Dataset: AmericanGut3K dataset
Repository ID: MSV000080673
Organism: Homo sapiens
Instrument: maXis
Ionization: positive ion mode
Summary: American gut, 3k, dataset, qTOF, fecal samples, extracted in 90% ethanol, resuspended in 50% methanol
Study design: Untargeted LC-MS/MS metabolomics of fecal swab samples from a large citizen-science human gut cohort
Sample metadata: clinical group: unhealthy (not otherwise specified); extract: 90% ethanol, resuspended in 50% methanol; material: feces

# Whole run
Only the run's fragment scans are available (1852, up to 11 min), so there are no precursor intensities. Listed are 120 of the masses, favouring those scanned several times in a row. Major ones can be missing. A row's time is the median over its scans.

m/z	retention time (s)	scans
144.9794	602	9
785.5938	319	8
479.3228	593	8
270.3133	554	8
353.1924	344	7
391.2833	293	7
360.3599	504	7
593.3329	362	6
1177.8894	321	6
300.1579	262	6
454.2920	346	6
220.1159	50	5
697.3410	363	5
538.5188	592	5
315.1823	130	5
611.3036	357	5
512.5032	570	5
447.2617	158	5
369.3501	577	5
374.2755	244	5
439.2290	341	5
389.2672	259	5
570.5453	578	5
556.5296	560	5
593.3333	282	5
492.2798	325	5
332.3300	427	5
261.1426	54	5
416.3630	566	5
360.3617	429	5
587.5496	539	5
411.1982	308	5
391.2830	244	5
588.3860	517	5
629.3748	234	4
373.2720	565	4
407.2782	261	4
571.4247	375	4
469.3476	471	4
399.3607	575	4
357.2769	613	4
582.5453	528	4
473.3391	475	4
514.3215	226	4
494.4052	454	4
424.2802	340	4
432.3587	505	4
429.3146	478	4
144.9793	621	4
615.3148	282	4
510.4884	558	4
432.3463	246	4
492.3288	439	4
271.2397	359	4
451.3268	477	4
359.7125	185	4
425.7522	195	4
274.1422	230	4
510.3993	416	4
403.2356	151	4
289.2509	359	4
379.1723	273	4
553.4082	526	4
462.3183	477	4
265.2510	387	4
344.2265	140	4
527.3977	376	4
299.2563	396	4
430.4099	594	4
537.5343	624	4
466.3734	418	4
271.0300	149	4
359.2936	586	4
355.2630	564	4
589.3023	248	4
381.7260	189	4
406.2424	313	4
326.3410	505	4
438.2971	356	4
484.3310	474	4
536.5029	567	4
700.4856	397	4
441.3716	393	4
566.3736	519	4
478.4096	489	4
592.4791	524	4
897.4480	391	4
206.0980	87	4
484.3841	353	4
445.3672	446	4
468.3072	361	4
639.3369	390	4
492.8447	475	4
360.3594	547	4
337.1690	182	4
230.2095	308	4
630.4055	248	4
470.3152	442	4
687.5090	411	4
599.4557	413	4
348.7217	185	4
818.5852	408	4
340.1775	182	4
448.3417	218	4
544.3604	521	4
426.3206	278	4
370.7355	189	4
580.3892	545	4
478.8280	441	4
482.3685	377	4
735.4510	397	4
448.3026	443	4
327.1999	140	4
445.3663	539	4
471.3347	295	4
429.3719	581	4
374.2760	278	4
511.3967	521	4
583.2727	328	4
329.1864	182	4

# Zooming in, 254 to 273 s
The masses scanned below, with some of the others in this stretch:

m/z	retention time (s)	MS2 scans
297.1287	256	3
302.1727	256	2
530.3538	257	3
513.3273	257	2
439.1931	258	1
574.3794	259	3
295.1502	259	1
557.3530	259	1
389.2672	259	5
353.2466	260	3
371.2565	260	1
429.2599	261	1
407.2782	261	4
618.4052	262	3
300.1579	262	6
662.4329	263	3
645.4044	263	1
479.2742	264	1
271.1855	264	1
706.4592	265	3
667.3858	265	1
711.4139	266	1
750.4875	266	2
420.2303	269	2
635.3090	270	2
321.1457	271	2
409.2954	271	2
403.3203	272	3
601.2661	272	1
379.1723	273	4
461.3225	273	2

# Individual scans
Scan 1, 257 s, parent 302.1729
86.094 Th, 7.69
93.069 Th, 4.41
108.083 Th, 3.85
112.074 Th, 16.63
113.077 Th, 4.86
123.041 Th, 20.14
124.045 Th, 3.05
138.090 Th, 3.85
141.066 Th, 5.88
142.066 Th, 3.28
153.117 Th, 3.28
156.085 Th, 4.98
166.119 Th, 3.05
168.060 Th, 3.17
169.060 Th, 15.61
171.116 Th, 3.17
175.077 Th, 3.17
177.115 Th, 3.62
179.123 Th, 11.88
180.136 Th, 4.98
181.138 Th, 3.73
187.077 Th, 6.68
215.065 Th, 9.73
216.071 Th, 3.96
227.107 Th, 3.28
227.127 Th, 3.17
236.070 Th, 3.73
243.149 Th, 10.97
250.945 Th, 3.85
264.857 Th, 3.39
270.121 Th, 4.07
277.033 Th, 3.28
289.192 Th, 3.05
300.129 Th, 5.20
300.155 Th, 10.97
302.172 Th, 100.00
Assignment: Tentative composition C16H25NNaO3+.

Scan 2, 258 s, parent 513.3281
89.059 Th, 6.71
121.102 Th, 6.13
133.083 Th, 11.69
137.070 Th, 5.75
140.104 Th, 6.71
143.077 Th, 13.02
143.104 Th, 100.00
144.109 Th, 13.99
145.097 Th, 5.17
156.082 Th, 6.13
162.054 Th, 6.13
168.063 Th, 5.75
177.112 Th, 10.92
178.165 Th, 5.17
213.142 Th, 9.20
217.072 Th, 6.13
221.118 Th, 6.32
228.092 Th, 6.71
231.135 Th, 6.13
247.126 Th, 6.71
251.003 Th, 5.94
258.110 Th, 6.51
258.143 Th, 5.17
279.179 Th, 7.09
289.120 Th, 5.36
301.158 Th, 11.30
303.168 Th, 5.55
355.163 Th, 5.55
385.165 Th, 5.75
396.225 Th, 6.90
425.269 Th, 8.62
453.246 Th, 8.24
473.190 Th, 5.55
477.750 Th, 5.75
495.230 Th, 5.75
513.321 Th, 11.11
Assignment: Tentative composition C24H49O11+. A better scan would help confirm this. Much of the strong signal is not assigned to this ion.

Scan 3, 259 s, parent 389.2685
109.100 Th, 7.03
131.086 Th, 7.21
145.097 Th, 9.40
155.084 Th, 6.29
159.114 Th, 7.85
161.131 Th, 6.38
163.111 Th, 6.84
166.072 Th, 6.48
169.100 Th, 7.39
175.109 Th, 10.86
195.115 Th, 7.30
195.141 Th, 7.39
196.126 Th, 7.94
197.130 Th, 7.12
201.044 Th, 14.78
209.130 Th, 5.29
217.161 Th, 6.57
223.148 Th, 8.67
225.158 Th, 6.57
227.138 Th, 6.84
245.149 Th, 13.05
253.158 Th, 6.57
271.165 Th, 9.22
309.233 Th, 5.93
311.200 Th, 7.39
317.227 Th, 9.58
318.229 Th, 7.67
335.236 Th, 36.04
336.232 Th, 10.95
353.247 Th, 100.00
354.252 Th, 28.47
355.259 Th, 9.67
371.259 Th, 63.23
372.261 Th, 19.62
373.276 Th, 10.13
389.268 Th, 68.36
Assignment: The ion is C24H37O4+. Class: Steroids and steroid derivatives. A better scan would help confirm this.
Chance of each structure: 3,12-Diketocholanic acid, CC(CCC(=O)O)C1CCC2C3CCC4CC(=O)CCC4(C)C3CC(=O)C12C as [M+H]+: 0.06 | 7-Ketodeoxycholic acid, CC(CCC(=O)O)C1CCC2C3C(=O)CC4CC(O)CCC4(C)C3CC(O)C12C as [M+H-H2O]+: 0.04 | not listed: 0.90
Peaks: m/z 389.268 C24H37O4+ (precursor) | m/z 371.259 C24H35O3+ loss of H2O | m/z 353.247 C24H33O2+ loss of 2 H2O | m/z 335.236 C24H31O+ loss of 3 H2O | m/z 317.227 C24H29+ | m/z 311.200 C21H27O2+ | m/z 195.115 C15H15+ | m/z 169.100 C13H13+ | m/z 163.111 C11H15O+ | m/z 161.131 C12H17+ | m/z 109.100 C8H13+

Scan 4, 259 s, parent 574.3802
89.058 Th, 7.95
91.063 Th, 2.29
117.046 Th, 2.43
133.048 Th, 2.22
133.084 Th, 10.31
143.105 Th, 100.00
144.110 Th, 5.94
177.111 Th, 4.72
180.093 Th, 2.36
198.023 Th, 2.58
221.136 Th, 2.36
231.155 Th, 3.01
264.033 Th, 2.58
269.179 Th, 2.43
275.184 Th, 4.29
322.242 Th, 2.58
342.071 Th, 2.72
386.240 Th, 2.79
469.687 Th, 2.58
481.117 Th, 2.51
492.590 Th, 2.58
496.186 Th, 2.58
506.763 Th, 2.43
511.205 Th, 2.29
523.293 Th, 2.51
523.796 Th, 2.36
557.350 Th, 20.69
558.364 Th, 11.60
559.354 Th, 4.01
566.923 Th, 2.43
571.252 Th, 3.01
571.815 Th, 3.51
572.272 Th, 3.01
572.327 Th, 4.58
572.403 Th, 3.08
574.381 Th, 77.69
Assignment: The ion is C26H56NO12+. A better scan would help confirm this. Much of the strong signal is not assigned to this ion.

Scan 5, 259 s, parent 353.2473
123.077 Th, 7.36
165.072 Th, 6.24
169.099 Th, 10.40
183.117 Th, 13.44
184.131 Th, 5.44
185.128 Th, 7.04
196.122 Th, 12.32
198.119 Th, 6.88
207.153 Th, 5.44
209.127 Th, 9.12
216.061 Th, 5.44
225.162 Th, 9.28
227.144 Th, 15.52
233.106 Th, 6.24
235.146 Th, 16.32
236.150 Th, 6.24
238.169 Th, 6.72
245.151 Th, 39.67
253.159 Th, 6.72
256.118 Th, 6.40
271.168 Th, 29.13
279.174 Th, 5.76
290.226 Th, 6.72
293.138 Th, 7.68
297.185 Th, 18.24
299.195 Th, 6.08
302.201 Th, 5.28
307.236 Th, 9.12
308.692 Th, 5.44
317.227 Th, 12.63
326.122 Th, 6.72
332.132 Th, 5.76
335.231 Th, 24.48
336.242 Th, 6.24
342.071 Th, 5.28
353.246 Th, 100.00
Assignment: Tentative composition C24H33O2+. A better scan would help confirm this.

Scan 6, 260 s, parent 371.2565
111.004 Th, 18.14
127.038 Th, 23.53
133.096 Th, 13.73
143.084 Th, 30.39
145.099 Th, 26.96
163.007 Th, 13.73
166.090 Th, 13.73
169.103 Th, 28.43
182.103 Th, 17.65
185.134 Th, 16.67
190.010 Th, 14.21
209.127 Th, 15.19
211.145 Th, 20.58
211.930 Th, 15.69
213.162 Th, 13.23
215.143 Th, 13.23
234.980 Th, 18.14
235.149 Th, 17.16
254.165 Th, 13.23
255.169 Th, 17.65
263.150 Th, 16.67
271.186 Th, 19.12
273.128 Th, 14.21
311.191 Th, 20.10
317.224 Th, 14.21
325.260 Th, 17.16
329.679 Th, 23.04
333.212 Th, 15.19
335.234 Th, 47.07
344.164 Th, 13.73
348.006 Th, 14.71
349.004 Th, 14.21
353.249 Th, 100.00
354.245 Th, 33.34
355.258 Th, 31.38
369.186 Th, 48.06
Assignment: Precursor loses 2 H2O to 335.234, 3 H2O to 317.224. By mass alone: 133.096 C5H13N2O2+. No confident formula. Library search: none.

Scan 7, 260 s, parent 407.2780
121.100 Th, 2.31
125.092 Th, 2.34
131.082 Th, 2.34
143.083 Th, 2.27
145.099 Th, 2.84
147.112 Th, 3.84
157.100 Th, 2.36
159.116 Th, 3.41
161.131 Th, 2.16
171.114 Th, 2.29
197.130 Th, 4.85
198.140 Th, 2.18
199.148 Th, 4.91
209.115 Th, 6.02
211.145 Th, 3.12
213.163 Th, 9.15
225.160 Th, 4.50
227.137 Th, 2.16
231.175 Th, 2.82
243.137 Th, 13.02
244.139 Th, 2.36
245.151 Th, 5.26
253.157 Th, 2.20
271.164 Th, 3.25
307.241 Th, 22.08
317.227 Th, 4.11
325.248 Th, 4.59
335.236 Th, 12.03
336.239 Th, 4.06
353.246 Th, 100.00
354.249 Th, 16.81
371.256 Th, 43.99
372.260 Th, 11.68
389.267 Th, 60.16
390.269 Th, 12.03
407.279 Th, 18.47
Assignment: Level 3: C24H38O5 | [M+H]+ | 3-alpha-7-beta-12-keto or isomer | CC(CCC(=O)O)C1CCC2C3C(O)CC4CC(O)CCC4(C)C3CC(=O)C12C Could also be 7-Ketodeoxycholic acid (CC(CCC(=O)O)C1CCC2C3C(=O)CC4CC(O)CCC4(C)C3CC(O)C12C).
Peaks: m/z 407.279 C24H39O5+ (precursor) | m/z 389.267 C24H37O4+ loss of H2O | m/z 371.256 C24H35O3+ loss of 2 H2O | m/z 353.246 C24H33O2+ loss of 3 H2O | m/z 335.236 C24H31O+ | m/z 317.227 C24H29+ | m/z 307.241 C23H31+ | m/z 213.163 C16H21+ loss of C8H18O5 | m/z 199.148 C15H19+ | m/z 161.131 C12H17+ | m/z 159.116 C12H15+ | m/z 157.100 C12H13+

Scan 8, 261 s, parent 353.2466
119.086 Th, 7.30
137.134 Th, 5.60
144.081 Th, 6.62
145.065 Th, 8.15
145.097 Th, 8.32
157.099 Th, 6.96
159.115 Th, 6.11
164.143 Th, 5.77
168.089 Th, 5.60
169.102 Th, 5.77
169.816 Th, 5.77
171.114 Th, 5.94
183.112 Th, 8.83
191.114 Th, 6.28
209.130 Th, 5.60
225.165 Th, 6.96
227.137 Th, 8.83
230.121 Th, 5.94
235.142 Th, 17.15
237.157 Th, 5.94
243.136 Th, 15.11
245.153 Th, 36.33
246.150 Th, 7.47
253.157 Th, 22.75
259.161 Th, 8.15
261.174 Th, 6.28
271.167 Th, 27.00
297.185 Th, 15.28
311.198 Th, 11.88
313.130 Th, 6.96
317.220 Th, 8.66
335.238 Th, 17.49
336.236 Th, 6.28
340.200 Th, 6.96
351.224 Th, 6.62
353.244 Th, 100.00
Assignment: Tentative composition C24H33O2+. Possibly formed in the source.

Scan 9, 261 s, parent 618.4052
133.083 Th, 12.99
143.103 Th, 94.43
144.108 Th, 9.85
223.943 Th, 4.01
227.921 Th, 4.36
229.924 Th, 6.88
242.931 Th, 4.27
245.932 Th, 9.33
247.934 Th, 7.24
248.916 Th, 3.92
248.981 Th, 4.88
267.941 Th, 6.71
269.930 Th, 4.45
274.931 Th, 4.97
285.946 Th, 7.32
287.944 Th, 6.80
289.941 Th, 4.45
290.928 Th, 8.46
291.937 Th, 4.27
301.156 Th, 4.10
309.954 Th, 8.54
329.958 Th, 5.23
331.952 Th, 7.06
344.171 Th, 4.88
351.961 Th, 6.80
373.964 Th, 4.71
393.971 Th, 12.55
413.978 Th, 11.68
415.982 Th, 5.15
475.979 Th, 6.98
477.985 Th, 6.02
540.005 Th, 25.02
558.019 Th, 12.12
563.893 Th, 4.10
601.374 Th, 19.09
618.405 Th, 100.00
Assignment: The ion is C28H60NO13+. A better scan would help confirm this. Much of the strong signal is not assigned to this ion.

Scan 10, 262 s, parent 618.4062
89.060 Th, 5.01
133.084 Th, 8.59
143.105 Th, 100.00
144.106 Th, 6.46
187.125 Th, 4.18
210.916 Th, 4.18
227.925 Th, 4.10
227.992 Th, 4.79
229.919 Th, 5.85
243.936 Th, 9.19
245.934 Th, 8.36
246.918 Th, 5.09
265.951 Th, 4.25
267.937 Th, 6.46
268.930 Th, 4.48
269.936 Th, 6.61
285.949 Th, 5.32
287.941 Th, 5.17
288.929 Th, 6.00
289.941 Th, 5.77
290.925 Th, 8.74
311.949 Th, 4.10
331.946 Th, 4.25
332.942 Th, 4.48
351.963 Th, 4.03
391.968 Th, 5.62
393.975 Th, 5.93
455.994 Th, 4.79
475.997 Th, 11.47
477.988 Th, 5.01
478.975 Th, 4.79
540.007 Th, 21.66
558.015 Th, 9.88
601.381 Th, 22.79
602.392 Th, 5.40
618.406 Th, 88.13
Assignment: The ion is C28H60NO13+. A better scan would help confirm this. Much of the strong signal is not assigned to this ion.

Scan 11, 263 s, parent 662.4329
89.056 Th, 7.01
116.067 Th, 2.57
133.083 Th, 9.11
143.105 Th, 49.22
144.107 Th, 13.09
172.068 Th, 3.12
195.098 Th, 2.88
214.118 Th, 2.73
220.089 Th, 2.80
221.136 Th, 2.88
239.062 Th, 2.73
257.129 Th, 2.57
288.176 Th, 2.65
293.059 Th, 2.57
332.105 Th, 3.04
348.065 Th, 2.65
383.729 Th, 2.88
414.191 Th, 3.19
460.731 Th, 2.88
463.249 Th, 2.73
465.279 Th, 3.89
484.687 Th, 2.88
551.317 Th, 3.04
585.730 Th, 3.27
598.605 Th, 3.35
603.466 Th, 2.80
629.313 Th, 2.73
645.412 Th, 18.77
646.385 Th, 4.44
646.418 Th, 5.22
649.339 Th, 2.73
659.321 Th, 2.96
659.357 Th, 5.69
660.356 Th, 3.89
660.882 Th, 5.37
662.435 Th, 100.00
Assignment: The ion is C30H64NO14+. A better scan would help confirm this.

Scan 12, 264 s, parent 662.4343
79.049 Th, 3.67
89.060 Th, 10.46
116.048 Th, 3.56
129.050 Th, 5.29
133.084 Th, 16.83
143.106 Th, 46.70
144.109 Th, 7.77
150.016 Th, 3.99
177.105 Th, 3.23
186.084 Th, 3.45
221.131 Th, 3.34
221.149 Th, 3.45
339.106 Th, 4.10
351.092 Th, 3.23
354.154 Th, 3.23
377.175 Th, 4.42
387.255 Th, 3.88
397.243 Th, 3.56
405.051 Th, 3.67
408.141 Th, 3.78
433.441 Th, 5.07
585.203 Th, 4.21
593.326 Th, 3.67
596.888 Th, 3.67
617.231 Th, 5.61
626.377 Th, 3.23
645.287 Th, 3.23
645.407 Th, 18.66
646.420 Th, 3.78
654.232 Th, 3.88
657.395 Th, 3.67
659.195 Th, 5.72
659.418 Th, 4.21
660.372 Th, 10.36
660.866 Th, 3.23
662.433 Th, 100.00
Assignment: Tentatively CCCCCC(=O)OCCOCCOCCOCCOCCOCCOCCOCCOCCOCCOCCOCCO (C30H60O14, [M+NH4]+). A better scan would help confirm this.
Chance of each structure for C30H60O14 [M+NH4]+: CCCCCC(=O)OCCOCCOCCOCCOCCOCCOCCOCCOCCOCCOCCOCCO: 0.57 | not listed: 0.43
Peaks: m/z 662.433 C30H64NO14+ (precursor) | m/z 645.407 C30H61O14+ loss of NH3 | m/z 397.243 C18H37O9+ | m/z 354.154 C17H24NO7+ | m/z 351.092 C13H19O11+ | m/z 339.106 C16H19O8+ | m/z 221.131 C17H17+ | m/z 143.106 C8H15O2+ | m/z 89.060 C4H9O2+

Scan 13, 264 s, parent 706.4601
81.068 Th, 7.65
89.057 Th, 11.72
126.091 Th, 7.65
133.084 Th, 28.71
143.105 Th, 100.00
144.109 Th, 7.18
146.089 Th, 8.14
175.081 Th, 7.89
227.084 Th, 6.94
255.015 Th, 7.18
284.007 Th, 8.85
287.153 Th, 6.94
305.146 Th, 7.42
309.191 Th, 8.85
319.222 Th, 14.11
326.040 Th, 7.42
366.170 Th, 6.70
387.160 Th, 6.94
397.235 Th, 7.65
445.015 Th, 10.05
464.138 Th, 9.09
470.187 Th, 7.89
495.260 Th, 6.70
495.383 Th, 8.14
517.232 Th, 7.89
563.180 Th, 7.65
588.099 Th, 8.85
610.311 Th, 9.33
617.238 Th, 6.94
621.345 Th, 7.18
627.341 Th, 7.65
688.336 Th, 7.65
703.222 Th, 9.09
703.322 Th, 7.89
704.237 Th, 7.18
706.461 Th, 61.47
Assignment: Tentative composition C32H68NO15+. A better scan would help confirm this. Much of the strong signal is not assigned to this ion.

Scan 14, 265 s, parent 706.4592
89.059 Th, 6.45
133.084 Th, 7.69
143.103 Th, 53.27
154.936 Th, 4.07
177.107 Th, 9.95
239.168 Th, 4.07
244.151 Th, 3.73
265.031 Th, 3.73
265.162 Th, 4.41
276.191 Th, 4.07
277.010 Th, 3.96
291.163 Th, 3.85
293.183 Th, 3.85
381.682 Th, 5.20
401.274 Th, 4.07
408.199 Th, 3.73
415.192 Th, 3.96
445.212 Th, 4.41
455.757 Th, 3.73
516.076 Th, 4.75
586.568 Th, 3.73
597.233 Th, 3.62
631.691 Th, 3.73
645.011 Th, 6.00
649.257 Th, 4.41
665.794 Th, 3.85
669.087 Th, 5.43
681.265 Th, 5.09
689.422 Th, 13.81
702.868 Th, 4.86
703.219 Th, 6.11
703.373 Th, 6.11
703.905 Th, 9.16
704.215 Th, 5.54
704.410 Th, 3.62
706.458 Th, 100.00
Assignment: Tentative composition C32H68NO15+. A better scan would help confirm this.

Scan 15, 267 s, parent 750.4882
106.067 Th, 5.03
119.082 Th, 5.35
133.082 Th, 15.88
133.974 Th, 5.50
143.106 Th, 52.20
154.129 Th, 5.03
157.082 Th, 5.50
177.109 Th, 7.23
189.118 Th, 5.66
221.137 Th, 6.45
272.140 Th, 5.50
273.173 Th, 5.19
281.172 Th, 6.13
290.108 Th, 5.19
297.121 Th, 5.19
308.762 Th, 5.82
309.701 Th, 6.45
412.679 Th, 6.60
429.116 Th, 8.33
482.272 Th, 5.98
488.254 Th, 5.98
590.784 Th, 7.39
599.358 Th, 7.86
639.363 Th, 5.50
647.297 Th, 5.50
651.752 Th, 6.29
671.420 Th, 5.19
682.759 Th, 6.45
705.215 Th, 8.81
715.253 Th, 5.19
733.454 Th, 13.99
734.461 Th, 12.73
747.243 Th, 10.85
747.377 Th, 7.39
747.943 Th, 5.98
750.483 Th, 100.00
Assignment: Tentative composition C34H72NO16+. A better scan would help confirm this.

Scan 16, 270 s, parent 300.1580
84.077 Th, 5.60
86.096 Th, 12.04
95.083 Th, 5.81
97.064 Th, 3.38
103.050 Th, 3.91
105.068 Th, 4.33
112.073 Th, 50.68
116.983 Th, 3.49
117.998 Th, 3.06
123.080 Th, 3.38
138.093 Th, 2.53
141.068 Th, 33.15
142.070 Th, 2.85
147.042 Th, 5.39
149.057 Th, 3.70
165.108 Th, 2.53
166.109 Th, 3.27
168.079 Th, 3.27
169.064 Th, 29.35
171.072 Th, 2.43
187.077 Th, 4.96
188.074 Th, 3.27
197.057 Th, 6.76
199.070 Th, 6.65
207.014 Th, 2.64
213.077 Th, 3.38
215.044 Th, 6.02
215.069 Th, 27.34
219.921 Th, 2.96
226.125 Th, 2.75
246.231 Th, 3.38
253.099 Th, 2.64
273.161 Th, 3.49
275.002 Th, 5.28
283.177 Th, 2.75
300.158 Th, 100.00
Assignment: The ion is C18H22NO3+. A better scan would help confirm this.

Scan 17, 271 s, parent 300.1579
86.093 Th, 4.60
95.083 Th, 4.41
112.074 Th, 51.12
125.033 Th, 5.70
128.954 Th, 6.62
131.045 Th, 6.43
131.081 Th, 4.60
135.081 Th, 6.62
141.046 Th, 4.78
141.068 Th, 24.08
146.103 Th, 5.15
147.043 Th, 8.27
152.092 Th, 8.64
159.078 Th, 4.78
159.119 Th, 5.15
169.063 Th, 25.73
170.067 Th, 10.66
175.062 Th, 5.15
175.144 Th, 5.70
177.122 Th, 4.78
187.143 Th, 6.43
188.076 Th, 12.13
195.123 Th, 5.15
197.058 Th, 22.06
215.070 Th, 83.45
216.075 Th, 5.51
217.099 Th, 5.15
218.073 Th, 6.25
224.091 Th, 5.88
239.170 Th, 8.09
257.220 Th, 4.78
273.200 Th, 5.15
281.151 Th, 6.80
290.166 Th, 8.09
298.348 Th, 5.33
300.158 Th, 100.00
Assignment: The ion is C18H22NO3+. A better scan would help confirm this.

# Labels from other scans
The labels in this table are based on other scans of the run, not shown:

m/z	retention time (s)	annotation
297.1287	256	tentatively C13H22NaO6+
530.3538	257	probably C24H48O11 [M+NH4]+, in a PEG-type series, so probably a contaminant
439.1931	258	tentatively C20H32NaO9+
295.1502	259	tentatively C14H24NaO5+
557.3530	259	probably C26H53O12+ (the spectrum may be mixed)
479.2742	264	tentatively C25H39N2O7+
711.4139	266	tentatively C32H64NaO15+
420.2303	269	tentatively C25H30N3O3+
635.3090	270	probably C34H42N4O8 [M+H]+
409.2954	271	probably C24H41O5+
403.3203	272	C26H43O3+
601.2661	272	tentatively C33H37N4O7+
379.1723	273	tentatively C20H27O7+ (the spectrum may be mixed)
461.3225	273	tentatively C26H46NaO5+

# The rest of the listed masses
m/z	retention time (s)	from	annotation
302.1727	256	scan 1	tentatively C16H25NNaO3+
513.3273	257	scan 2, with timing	probably [M+H]+ of the molecule that gives 530.3538 (C24H48O11), in a PEG-type series, so probably a contaminant
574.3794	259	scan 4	probably C26H56NO12+ (the spectrum may be mixed), in a PEG-type series, so probably a contaminant
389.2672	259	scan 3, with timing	probably [M+H-H2O]+ of the molecule that gives 407.2782 (tentatively 3-alpha-7-beta-12-keto or an isomer)
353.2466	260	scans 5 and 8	tentatively C24H33O2+
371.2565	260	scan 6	unassigned
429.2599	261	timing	probably [M+Na]+ of the molecule that gives 407.2782 (tentatively 3-alpha-7-beta-12-keto or an isomer)
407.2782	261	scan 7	tentatively 3-alpha-7-beta-12-keto or an isomer, C24H38O5 [M+H]+
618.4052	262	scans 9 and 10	probably C28H60NO13+ (the spectrum may be mixed), in a PEG-type series, so probably a contaminant
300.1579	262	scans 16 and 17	probably C18H22NO3+
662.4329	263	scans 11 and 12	tentatively CCCCCC(=O)OCCOCCOCCOCCOCCOCCOCCOCCOCCOCCOCCOCCO, C30H60O14 [M+NH4]+, usually a lab contaminant
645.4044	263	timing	probably [M+H]+ of the molecule that gives 662.4329 (C30H60O14), usually a lab contaminant
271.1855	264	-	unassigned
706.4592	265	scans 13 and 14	tentatively C32H68NO15+ (the spectrum may be mixed), in a PEG-type series, so probably a contaminant
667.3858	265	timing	probably [M+Na]+ of the molecule that gives 662.4329 (C30H60O14), usually a lab contaminant
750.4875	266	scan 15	tentatively C34H72NO16+, in a PEG-type series, so probably a contaminant
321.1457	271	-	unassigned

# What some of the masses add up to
- At 257 s, 2 masses probably come from one molecule, C24H48O11, in a PEG-type series, so probably a contaminant: 530.3538 [M+NH4]+ and 513.3273 [M+H]+.
- At 261 s, 3 masses probably come from one molecule, tentatively 3-alpha-7-beta-12-keto or an isomer (C24H38O5): 407.2782 [M+H]+, 429.2599 [M+Na]+ and 389.2672 [M+H-H2O]+.
- At 263 s, 3 masses probably come from one molecule, tentatively CCCCCC(=O)OCCOCCOCCOCCOCCOCCOCCOCCOCCOCCOCCOCCO (C30H60O14), usually a lab contaminant: 662.4329 [M+NH4]+, 645.4044 [M+H]+ and 667.3858 [M+Na]+.